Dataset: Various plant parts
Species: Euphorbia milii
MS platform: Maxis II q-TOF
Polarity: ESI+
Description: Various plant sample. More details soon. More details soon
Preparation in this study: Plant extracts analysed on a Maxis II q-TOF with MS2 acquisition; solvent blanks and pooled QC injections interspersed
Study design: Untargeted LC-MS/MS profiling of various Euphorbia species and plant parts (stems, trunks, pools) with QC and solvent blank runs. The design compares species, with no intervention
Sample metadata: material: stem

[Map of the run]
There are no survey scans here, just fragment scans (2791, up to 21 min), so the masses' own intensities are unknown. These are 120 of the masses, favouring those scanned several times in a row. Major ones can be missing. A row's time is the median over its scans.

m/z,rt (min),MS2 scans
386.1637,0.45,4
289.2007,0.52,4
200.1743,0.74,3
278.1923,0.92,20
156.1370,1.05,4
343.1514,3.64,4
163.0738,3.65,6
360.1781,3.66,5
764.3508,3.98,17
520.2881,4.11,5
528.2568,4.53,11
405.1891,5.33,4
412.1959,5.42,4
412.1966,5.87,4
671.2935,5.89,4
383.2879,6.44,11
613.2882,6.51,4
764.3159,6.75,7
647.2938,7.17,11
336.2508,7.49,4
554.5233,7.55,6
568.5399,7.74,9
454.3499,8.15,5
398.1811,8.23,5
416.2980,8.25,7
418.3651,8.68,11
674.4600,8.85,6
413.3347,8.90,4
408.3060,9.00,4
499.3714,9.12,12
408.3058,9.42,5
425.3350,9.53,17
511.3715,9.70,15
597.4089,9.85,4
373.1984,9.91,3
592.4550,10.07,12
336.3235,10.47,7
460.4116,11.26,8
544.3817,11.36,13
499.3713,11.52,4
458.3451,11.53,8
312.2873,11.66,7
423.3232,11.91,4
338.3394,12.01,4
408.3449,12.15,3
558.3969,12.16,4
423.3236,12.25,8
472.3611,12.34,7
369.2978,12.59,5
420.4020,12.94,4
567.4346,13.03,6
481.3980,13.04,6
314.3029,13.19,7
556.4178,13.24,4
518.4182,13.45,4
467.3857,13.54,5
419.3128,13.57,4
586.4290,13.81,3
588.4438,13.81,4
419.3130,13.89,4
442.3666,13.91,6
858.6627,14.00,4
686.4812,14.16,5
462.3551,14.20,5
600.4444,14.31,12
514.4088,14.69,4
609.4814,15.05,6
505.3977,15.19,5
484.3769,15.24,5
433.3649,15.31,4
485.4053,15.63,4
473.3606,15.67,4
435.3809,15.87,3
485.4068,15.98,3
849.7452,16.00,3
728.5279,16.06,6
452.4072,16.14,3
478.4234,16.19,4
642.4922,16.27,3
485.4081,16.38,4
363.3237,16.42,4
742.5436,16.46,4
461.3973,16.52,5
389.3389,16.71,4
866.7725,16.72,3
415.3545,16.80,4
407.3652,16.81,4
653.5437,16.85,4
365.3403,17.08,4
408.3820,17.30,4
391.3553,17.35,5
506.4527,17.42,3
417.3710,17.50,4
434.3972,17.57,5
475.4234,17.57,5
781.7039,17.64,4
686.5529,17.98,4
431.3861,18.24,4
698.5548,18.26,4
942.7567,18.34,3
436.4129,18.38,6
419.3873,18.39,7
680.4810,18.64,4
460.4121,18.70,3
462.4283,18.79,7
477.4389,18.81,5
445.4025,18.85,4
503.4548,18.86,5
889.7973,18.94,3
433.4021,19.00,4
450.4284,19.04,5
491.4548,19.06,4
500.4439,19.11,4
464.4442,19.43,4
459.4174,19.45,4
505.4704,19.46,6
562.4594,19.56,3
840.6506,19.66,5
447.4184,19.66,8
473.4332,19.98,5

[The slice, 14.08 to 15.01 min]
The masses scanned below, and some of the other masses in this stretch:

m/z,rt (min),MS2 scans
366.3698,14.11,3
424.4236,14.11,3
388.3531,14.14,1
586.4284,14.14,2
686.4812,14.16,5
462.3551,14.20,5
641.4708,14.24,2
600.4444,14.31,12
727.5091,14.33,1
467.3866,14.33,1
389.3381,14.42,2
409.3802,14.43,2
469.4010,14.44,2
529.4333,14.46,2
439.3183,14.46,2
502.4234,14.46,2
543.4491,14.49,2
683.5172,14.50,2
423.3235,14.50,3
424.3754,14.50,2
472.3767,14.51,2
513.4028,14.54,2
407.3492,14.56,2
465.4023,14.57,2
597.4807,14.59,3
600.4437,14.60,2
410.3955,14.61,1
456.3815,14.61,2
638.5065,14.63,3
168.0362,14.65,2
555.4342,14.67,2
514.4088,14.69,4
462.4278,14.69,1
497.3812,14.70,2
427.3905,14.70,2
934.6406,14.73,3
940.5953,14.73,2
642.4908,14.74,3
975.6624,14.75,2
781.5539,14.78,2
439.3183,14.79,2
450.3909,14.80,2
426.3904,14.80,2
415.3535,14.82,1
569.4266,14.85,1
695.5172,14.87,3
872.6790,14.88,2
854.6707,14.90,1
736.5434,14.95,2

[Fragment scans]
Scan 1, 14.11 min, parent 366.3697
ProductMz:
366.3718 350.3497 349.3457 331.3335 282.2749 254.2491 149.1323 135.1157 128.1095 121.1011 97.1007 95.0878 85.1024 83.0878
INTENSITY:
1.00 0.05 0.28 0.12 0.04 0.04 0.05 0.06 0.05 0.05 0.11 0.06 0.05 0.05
Ion C24H48NO+, likely [M+H]+ of C24H47NO; structure open. Confidence 0.95. Likely class: Fatty Acyls.
Peaks: m/z 366.3718 precursor; m/z 349.3457 C24H45O+; m/z 331.3335 C24H43+; m/z 254.2491 C16H32NO+; m/z 149.1323 C11H17+; m/z 135.1157 C10H15+; m/z 121.1011 C9H13+; m/z 97.1007 C7H13+; m/z 85.1024 C6H13+

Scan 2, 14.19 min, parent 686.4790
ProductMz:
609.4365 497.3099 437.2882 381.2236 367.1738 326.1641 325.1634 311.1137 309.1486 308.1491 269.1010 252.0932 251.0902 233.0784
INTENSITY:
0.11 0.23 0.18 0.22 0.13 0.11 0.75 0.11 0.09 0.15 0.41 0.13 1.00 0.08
Ranked ion formulas (unconfirmed): C37H69NO8P+ 0.22. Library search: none.

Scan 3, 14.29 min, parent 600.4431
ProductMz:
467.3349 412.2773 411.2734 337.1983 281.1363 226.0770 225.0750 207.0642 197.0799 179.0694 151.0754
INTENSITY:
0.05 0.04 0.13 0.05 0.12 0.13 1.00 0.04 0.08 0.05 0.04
Best ion formula, uncertain: C33H62NO8+. Confidence 0.66.
Peaks: m/z 467.3349 C27H47O6+; m/z 411.2734 C23H39O6+; m/z 281.1363 C15H21O5+; m/z 225.0750 C11H13O5+; m/z 197.0799 C10H13O4+; m/z 179.0694 C10H11O3+

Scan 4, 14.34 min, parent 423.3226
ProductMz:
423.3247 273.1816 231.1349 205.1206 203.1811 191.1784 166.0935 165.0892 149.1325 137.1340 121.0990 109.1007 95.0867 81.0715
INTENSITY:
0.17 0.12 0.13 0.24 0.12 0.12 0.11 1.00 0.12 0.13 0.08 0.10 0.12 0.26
Best ion formula, uncertain: C29H43O2+. Confidence 0.90. Likely class: Prenol lipids.
Peaks: m/z 423.3247 precursor; m/z 273.1816 C18H25O2+; m/z 231.1349 C15H19O2+; m/z 205.1206 C13H17O2+; m/z 203.1811 C15H23+; m/z 191.1784 C14H23+; m/z 165.0892 C10H13O2+; m/z 149.1325 C11H17+; m/z 137.1340 C10H17+; m/z 109.1007 C8H13+; m/z 95.0867 C7H11+; m/z 81.0715 C6H9+
Candidates, with the chance of each: Vatiquinone, CC(C)=CCCC(C)=CCCC(C)=CCCC(C)(O)CCC1=C(C)C(=O)C(C)=C(C)C1=O as [M+H-H2O]+ 0.25; CC(C)=CCCC(C)=CC=CC(C)=CCCC1(C)CCc2c(C)c(O)c(C)c(C)c2O1 as [M+H]+ 0.17; none of these 0.58

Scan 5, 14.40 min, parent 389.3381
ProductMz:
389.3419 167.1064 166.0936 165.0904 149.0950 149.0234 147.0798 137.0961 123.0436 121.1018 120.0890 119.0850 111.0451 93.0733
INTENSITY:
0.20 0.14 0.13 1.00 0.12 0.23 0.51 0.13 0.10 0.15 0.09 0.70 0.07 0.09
Small ions: 121.1018 C9H13+. Ranked ion formulas (unconfirmed): C21H45N2O4+ 0.35; C26H45O2+ 0.17. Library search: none.

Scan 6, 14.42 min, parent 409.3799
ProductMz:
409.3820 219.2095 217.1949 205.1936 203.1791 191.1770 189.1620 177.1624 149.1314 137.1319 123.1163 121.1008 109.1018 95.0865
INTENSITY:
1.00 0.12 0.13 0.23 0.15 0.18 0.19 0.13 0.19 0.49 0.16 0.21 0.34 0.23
Best ion formula, uncertain: C30H49+. Confidence 0.84.
Peaks: m/z 409.3820 precursor; m/z 219.2095 C16H27+; m/z 217.1949 C16H25+; m/z 205.1936 C15H25+; m/z 203.1791 C15H23+; m/z 191.1770 C14H23+; m/z 189.1620 C14H21+; m/z 177.1624 C13H21+; m/z 149.1314 C11H17+; m/z 137.1319 C10H17+; m/z 123.1163 C9H15+; m/z 121.1008 C9H13+; m/z 109.1018 C8H13+; m/z 95.0865 C7H11+

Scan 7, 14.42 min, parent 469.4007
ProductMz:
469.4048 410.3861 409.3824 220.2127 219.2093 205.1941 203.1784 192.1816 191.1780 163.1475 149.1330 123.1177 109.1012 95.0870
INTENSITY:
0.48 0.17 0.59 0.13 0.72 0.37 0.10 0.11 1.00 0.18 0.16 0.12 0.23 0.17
Ion C32H53O2+, likely [M+H]+ of C32H52O2; structure open. Confidence 0.75.
Peaks: m/z 469.4048 precursor; m/z 409.3824 C30H49+; m/z 219.2093 C16H27+; m/z 205.1941 C15H25+; m/z 203.1784 C15H23+; m/z 191.1780 C14H23+; m/z 163.1475 C12H19+; m/z 149.1330 C11H17+; m/z 123.1177 C9H15+; m/z 109.1012 C8H13+; m/z 95.0870 C7H11+
Candidates for C32H52O2 [M+H]+, with the chance of each: beta-amyrin acetate, CC(=O)OC1CCC2(C)C(CCC3(C)C2CC=C2C4CC(C)(C)CCC4(C)CCC23C)C1(C)C 0.05; CC(=O)OC1CCC2(C)C(CCC3(C)C2CC=C2C4C(C)C(C)CCC4(C)CCC23C)C1(C)C 0.05; none of these 0.90

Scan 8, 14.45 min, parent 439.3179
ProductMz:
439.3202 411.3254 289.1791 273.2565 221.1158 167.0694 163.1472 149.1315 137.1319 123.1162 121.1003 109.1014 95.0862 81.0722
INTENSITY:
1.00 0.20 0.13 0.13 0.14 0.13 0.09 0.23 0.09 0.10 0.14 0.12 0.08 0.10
Ion formula C29H43O3+; adduct and structure open. Confidence 1.00.
Peaks: m/z 439.3202 precursor; m/z 411.3254 C28H43O2+; m/z 289.1791 C18H25O3+; m/z 273.2565 C20H33+; m/z 221.1158 C13H17O3+; m/z 167.0694 C9H11O3+; m/z 163.1472 C12H19+; m/z 149.1315 C11H17+; m/z 137.1319 C10H17+; m/z 123.1162 C9H15+; m/z 121.1003 C9H13+; m/z 109.1014 C8H13+; m/z 95.0862 C7H11+
Candidates for C29H42O3 [M+H]+, with the chance of each: CC(C)=CCCC(C)=CCCC(C)=CCCC1(C)CCc2c(C=O)c(O)c(C)c(C)c2O1 0.17; CC(C)=CCCC(C)=CCCC(C)=CCCC1(C)CCc2c(C)c(OC=O)cc(C)c2O1 0.03; CC(C)=CCCC(C)=CCCC(C)=CCCC1(C)CCc2c(C)c(O)c(C=O)c(C)c2O1 0.03; none of these 0.77

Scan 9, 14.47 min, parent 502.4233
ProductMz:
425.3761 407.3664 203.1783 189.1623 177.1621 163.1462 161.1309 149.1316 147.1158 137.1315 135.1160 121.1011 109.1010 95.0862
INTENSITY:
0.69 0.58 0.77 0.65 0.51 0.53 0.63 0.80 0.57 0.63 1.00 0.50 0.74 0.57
Ion C32H56NO3+, likely [M+NH4]+ of C32H52O3; structure open. Confidence 0.92.
Peaks: m/z 425.3761 C30H49O+; m/z 407.3664 C30H47+; m/z 203.1783 C15H23+; m/z 189.1623 C14H21+; m/z 177.1621 C13H21+; m/z 163.1462 C12H19+; m/z 161.1309 C12H17+; m/z 149.1316 C11H17+; m/z 147.1158 C11H15+; m/z 137.1315 C10H17+; m/z 135.1160 C10H15+; m/z 121.1011 C9H13+; m/z 109.1010 C8H13+; m/z 95.0862 C7H11+

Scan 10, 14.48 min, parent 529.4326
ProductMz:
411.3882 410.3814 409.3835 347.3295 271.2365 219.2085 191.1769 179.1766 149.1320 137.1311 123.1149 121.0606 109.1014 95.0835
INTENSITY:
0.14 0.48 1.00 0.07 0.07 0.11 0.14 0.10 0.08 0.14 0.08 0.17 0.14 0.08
Ranked ion formulas (unconfirmed): C33H57N2O3+ 0.08. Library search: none.

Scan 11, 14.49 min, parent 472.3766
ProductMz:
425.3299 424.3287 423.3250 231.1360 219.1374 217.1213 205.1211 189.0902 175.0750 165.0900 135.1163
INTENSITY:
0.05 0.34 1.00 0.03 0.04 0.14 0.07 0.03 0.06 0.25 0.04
Tentatively COCc1c(O)c(C)c(C)c2c1CCC(C)(CCC=C(C)CCC=C(C)CCC=C(C)C)O2 or a related isomer (C30H46O3, [M+NH4]+). Confidence 0.51.
Peaks: m/z 423.3250 C29H43O2+; m/z 217.1213 C14H17O2+; m/z 205.1211 C13H17O2+; m/z 175.0750 C11H11O2+; m/z 165.0900 C10H13O2+
Candidates for C30H46O3 [M+NH4]+, with the chance of each: COCc1c(O)c(C)c(C)c2c1CCC(C)(CCC=C(C)CCC=C(C)CCC=C(C)C)O2 0.12; none of these 0.88

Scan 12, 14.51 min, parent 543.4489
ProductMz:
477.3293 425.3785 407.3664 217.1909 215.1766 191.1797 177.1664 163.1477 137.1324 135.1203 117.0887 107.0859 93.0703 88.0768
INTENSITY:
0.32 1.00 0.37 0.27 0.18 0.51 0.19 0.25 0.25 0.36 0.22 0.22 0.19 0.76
Small ions: 107.0859 C8H11+, 93.0703 C7H9+, 88.0768 C4H10NO+. No confident formula. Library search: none.

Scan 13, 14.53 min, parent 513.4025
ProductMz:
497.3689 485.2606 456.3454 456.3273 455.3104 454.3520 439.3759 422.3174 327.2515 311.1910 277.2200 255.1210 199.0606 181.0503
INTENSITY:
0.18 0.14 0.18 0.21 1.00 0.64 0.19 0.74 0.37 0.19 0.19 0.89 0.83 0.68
Best ion formula, uncertain: C32H53N2O3+. Another ion of the same compound would help confirm this. Confidence 0.76.
Peaks: m/z 497.3689 C31H49N2O3+; m/z 456.3454 C29H46NO3+

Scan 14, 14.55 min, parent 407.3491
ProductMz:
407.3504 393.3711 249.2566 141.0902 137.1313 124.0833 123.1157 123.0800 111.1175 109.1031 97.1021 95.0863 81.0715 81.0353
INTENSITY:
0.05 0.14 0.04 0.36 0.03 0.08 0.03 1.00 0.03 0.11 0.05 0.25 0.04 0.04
Ion C24H48NaO3+, likely [M+Na]+ of C24H48O3; structure open. Another ion of the same compound would help confirm this. Confidence 0.71.
Peaks: m/z 407.3504 precursor; m/z 123.0800 C8H11O+; m/z 97.1021 C7H13+; m/z 95.0863 C7H11+; m/z 81.0715 C6H9+

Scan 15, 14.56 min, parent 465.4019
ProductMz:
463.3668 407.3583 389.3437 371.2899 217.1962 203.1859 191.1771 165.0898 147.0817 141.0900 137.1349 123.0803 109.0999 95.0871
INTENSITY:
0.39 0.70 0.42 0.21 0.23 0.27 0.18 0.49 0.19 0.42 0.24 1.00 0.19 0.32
Small ions: 95.0871 C7H11+. Ranked ion formulas (unconfirmed): C28H53N2O3+ 0.15. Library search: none.

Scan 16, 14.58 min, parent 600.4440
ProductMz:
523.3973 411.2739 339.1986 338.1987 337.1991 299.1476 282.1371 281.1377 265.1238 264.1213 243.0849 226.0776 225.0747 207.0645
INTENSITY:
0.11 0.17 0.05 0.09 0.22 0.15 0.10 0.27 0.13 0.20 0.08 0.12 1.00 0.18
Best ion formula, uncertain: C33H62NO8+. Confidence 0.66.
Peaks: m/z 523.3973 C31H55O6+; m/z 411.2739 C23H39O6+; m/z 339.1986 C15H31O8+; m/z 299.1476 C15H23O6+; m/z 281.1377 C15H21O5+; m/z 265.1238 C18H17O2+; m/z 264.1213 C14H18NO4+; m/z 243.0849 C11H15O6+; m/z 225.0747 C11H13O5+; m/z 207.0645 C11H11O4+

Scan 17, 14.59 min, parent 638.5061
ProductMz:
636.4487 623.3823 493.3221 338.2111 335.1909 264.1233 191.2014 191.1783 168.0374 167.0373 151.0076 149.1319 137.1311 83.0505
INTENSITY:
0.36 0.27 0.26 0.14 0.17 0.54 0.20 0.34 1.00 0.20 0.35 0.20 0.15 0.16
Small ions: 83.0505 C5H7O+. No confident formula. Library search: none.

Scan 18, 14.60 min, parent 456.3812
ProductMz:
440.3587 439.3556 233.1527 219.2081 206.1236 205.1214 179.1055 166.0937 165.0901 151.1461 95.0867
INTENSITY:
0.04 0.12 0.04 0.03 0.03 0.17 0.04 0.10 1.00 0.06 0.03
Ion formula C30H50NO2+; adduct and structure open. Confidence 0.94.
Peaks: m/z 439.3556 C30H47O2+; m/z 205.1214 C13H17O2+; m/z 165.0901 C10H13O2+; m/z 151.1461 C11H19+

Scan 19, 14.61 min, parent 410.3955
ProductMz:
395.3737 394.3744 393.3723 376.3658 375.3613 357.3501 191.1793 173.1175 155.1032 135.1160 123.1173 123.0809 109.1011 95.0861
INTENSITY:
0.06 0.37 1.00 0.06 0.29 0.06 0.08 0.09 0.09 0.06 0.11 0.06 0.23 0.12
Mass differences fit H2O + NH3 to 375.3613. Small ions: 123.1173 C9H15+, 95.0861 C7H11+. No confident formula. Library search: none.

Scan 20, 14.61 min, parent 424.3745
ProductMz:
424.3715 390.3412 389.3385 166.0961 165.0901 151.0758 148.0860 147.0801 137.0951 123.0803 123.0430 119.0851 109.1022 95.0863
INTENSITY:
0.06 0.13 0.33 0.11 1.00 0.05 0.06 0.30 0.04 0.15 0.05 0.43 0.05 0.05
Mass differences fit H2O + NH3 to 389.3385. Small ions: 95.0863 C7H11+. No confident formula. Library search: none.

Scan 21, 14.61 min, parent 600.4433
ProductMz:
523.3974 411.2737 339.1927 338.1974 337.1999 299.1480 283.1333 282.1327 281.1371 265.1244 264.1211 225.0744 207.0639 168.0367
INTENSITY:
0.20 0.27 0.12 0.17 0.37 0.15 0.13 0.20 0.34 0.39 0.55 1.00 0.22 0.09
Best ion formula, uncertain: C33H62NO8+. Confidence 0.61.
Peaks: m/z 523.3974 C31H55O6+; m/z 411.2737 C23H39O6+; m/z 299.1480 C15H23O6+; m/z 283.1333 C18H19O3+; m/z 282.1327 C14H20NO5+; m/z 281.1371 C15H21O5+; m/z 265.1244 C18H17O2+; m/z 264.1211 C14H18NO4+; m/z 225.0744 C11H13O5+; m/z 207.0639 C11H11O4+

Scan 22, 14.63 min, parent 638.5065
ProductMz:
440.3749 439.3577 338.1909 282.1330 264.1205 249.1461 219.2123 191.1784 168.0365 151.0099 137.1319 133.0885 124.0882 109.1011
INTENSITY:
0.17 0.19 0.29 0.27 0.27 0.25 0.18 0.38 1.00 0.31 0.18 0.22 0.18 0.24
Best ion formula, uncertain: C37H68NO7+. A better scan would help confirm this. Confidence 0.54.
Peaks: m/z 440.3749 C26H50NO4+; m/z 282.1330 C14H20NO5+; m/z 264.1205 C14H18NO4+; m/z 249.1461 C15H21O3+; m/z 219.2123 C16H27+; m/z 191.1784 C14H23+; m/z 137.1319 C10H17+; m/z 109.1011 C8H13+

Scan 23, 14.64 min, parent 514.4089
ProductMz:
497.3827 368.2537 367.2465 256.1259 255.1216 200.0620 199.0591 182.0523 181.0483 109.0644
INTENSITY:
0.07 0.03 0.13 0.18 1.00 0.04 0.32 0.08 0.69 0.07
Ion C29H56NO6+, likely [M+NH4]+ of C29H52O6; structure open. Confidence 0.73.
Peaks: m/z 497.3827 C29H53O6+; m/z 255.1216 C13H19O5+; m/z 199.0591 C9H11O5+; m/z 181.0483 C9H9O4+; m/z 109.0644 C7H9O+

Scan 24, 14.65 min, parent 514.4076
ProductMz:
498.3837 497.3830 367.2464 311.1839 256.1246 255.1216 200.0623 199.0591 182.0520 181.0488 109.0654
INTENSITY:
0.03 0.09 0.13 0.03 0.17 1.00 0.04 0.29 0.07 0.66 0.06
Ion C29H56NO6+, likely [M+NH4]+ of C29H52O6; structure open. Confidence 0.83. Likely class: Fatty Acyls.
Peaks: m/z 497.3830 C29H53O6+; m/z 255.1216 C13H19O5+; m/z 199.0591 C9H11O5+; m/z 181.0488 C9H9O4+; m/z 109.0654 C7H9O+

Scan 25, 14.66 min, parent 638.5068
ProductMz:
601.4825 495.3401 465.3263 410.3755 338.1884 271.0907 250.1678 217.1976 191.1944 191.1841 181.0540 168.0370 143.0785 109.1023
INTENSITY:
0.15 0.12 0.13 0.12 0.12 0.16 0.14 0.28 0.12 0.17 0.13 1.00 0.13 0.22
Best ion formula, uncertain: C37H68NO7+. A better scan would help confirm this. Much of the strong signal is not assigned to this ion.

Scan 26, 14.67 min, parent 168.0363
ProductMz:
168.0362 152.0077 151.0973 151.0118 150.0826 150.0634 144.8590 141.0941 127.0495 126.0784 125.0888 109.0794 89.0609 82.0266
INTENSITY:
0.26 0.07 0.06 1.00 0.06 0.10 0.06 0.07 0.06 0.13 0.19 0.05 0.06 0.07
Ranked ion formulas (unconfirmed): C4H7N3NaO3+ 0.11. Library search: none.

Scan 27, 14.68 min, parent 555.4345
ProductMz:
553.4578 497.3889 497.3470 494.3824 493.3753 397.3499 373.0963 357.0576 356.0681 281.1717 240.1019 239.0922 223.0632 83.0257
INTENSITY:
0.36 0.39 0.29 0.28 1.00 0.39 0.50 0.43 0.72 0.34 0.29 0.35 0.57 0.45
Best ion formula, uncertain: C31H59N2O6+. Another ion of the same compound would help confirm this.

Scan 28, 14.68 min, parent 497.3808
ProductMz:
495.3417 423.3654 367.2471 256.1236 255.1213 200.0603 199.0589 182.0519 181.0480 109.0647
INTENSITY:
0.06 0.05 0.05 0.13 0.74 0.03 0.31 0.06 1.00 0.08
Appears at about the same time as scan 23, and together they fit one molecule, C29H52O6, as [M+NH4]+ there and [M+H]+ here. That would make the ion C29H53O6+.
Peaks: m/z 367.2471 C21H35O5+; m/z 255.1213 C13H19O5+; m/z 199.0589 C9H11O5+; m/z 181.0480 C9H9O4+; m/z 109.0647 C7H9O+

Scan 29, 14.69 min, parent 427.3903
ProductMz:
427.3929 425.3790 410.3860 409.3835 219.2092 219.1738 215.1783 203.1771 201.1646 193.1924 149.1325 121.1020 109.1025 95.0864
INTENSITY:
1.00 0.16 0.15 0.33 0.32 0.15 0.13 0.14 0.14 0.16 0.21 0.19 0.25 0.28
Ion C30H51O+, likely [M+H]+ of C30H50O; structure open. Confidence 0.76.
Peaks: m/z 427.3929 precursor; m/z 409.3835 C30H49+; m/z 219.2092 C16H27+; m/z 219.1738 C15H23O+; m/z 215.1783 C16H23+; m/z 203.1771 C15H23+; m/z 201.1646 C15H21+; m/z 193.1924 C14H25+; m/z 149.1325 C11H17+; m/z 121.1020 C9H13+; m/z 109.1025 C8H13+; m/z 95.0864 C7H11+

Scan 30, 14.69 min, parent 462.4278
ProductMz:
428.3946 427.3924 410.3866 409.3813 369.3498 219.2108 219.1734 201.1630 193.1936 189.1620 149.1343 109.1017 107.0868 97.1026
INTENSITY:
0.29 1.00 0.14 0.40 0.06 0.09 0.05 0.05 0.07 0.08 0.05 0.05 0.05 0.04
Mass differences fit H2O + NH3 to 427.3924. Ranked ion formulas (unconfirmed): C30H56NO2+ 0.44. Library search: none.

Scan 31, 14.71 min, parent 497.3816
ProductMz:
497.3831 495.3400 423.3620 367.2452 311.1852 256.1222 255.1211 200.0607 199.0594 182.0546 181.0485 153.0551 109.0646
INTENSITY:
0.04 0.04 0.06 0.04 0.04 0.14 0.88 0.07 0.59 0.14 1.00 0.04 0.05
Comes out with scan 23, and the two masses fit one molecule, C29H52O6, as [M+NH4]+ there and [M+H]+ here. So this ion is probably C29H53O6+.
Peaks: m/z 497.3831 precursor; m/z 367.2452 C21H35O5+; m/z 255.1211 C13H19O5+; m/z 199.0594 C9H11O5+; m/z 181.0485 C9H9O4+; m/z 109.0646 C7H9O+

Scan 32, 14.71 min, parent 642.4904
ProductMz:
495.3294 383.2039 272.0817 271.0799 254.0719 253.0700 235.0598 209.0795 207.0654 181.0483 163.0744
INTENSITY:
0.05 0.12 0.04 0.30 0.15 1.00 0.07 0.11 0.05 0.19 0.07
Ion C36H68NO8+, likely [M+NH4]+ of C36H64O8; structure open. Confidence 0.95.
Peaks: m/z 271.0799 C12H15O7+; m/z 253.0700 C12H13O6+; m/z 235.0598 C12H11O5+; m/z 209.0795 C11H13O4+; m/z 207.0654 C11H11O4+; m/z 181.0483 C9H9O4+; m/z 163.0744 C10H11O2+

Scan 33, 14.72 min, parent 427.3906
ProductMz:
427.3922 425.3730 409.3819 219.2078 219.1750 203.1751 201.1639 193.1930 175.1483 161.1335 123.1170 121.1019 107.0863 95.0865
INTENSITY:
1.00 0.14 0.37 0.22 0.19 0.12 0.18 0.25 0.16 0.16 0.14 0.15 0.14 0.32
Ion C30H51O+, likely [M+H]+ of C30H50O; structure open. Confidence 0.75.
Peaks: m/z 427.3922 precursor; m/z 409.3819 C30H49+; m/z 219.2078 C16H27+; m/z 219.1750 C15H23O+; m/z 201.1639 C15H21+; m/z 193.1930 C14H25+; m/z 175.1483 C13H19+; m/z 161.1335 C12H17+; m/z 123.1170 C9H15+; m/z 121.1019 C9H13+; m/z 107.0863 C8H11+; m/z 95.0865 C7H11+

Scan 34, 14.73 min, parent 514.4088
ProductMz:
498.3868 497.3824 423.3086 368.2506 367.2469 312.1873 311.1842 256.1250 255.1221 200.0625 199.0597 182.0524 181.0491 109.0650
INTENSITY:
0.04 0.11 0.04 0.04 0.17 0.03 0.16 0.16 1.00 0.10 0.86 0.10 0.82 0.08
Ion C29H56NO6+, likely [M+NH4]+ of C29H52O6; structure open. Confidence 0.73.
Peaks: m/z 497.3824 C29H53O6+; m/z 255.1221 C13H19O5+; m/z 199.0597 C9H11O5+; m/z 181.0491 C9H9O4+; m/z 109.0650 C7H9O+

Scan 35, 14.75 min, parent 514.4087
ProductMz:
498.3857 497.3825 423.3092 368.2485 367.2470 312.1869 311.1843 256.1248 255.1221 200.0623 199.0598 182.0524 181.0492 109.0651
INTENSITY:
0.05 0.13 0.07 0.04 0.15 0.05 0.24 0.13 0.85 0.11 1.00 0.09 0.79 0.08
Ion C29H56NO6+, likely [M+NH4]+ of C29H52O6; structure open. Confidence 0.73.
Peaks: m/z 497.3825 C29H53O6+; m/z 255.1221 C13H19O5+; m/z 199.0598 C9H11O5+; m/z 181.0492 C9H9O4+; m/z 109.0651 C7H9O+

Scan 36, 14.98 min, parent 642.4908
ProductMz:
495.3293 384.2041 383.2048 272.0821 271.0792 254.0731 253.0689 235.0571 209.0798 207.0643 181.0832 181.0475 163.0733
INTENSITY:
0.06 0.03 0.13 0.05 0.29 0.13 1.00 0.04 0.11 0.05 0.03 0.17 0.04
Ion C36H68NO8+, likely [M+NH4]+ of C36H64O8; structure open. Confidence 0.95.
Peaks: m/z 271.0792 C12H15O7+; m/z 253.0689 C12H13O6+; m/z 235.0571 C12H11O5+; m/z 209.0798 C11H13O4+; m/z 207.0643 C11H11O4+; m/z 181.0475 C9H9O4+

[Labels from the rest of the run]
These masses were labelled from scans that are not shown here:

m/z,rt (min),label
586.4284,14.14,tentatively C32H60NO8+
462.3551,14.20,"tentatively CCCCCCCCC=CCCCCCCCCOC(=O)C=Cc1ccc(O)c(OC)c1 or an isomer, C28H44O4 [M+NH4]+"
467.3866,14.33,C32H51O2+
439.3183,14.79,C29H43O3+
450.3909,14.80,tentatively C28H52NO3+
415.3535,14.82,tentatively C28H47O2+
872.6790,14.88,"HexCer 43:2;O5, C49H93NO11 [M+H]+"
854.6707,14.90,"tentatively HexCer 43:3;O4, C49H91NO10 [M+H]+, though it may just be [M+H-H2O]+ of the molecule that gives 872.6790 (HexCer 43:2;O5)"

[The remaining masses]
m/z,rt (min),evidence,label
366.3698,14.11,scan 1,probably C24H47NO [M+H]+
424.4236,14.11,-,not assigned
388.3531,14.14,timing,probably [M+Na]+ of the molecule that gives 366.3698 (C24H47NO)
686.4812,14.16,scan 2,not assigned
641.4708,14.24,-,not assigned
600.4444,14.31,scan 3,tentatively C33H62NO8+
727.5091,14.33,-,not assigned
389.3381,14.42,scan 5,not assigned
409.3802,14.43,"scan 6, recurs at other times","tentatively C30H49+ (perhaps background, or a peak's tail)"
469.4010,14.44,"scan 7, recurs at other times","probably C32H52O2 [M+H]+ (perhaps background, or a peak's tail)"
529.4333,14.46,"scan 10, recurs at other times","not assigned (perhaps background, or a peak's tail)"
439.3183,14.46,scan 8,C29H43O3+
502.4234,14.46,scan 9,probably C32H52O3 [M+NH4]+
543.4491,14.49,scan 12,not assigned
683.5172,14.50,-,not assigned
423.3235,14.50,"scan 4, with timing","tentatively C29H43O2+, though it may just be [M+K]+ of the molecule that gives 407.3492 (C24H48O3)"
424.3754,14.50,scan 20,not assigned
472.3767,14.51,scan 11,"tentatively COCc1c(O)c(C)c(C)c2c1CCC(C)(CCC=C(C)CCC=C(C)CCC=C(C)C)O2 or an isomer, C30H46O3 [M+NH4]+"
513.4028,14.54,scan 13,tentatively C32H53N2O3+
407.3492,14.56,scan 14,probably C24H48O3 [M+Na]+
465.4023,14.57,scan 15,not assigned
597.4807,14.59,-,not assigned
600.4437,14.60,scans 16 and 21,tentatively C33H62NO8+
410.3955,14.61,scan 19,not assigned
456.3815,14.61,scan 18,C30H50NO2+
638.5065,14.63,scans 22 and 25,tentatively C37H68NO7+
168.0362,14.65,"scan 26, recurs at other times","not assigned (perhaps background, or a peak's tail)"
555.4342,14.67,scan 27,tentatively C31H59N2O6+
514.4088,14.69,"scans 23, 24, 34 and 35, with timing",probably [M+NH4]+ of the molecule that gives 497.3812 (C29H52O6)
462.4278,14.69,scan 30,not assigned
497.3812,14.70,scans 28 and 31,probably C29H52O6 [M+H]+
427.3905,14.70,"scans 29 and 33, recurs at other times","probably C30H50O [M+H]+ (perhaps background, or a peak's tail)"
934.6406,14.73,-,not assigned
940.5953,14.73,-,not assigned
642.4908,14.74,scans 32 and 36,probably C36H64O8 [M+NH4]+
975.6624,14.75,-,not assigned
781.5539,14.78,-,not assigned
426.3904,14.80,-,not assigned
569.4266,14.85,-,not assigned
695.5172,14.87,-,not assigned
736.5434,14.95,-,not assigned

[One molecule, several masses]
- At 14.11 min, 2 masses probably come from one molecule, C24H47NO: 366.3698 [M+H]+ and 388.3531 [M+Na]+.
- At 14.70 min, 2 masses probably come from one molecule, C29H52O6: 497.3812 [M+H]+ and 514.4088 [M+NH4]+.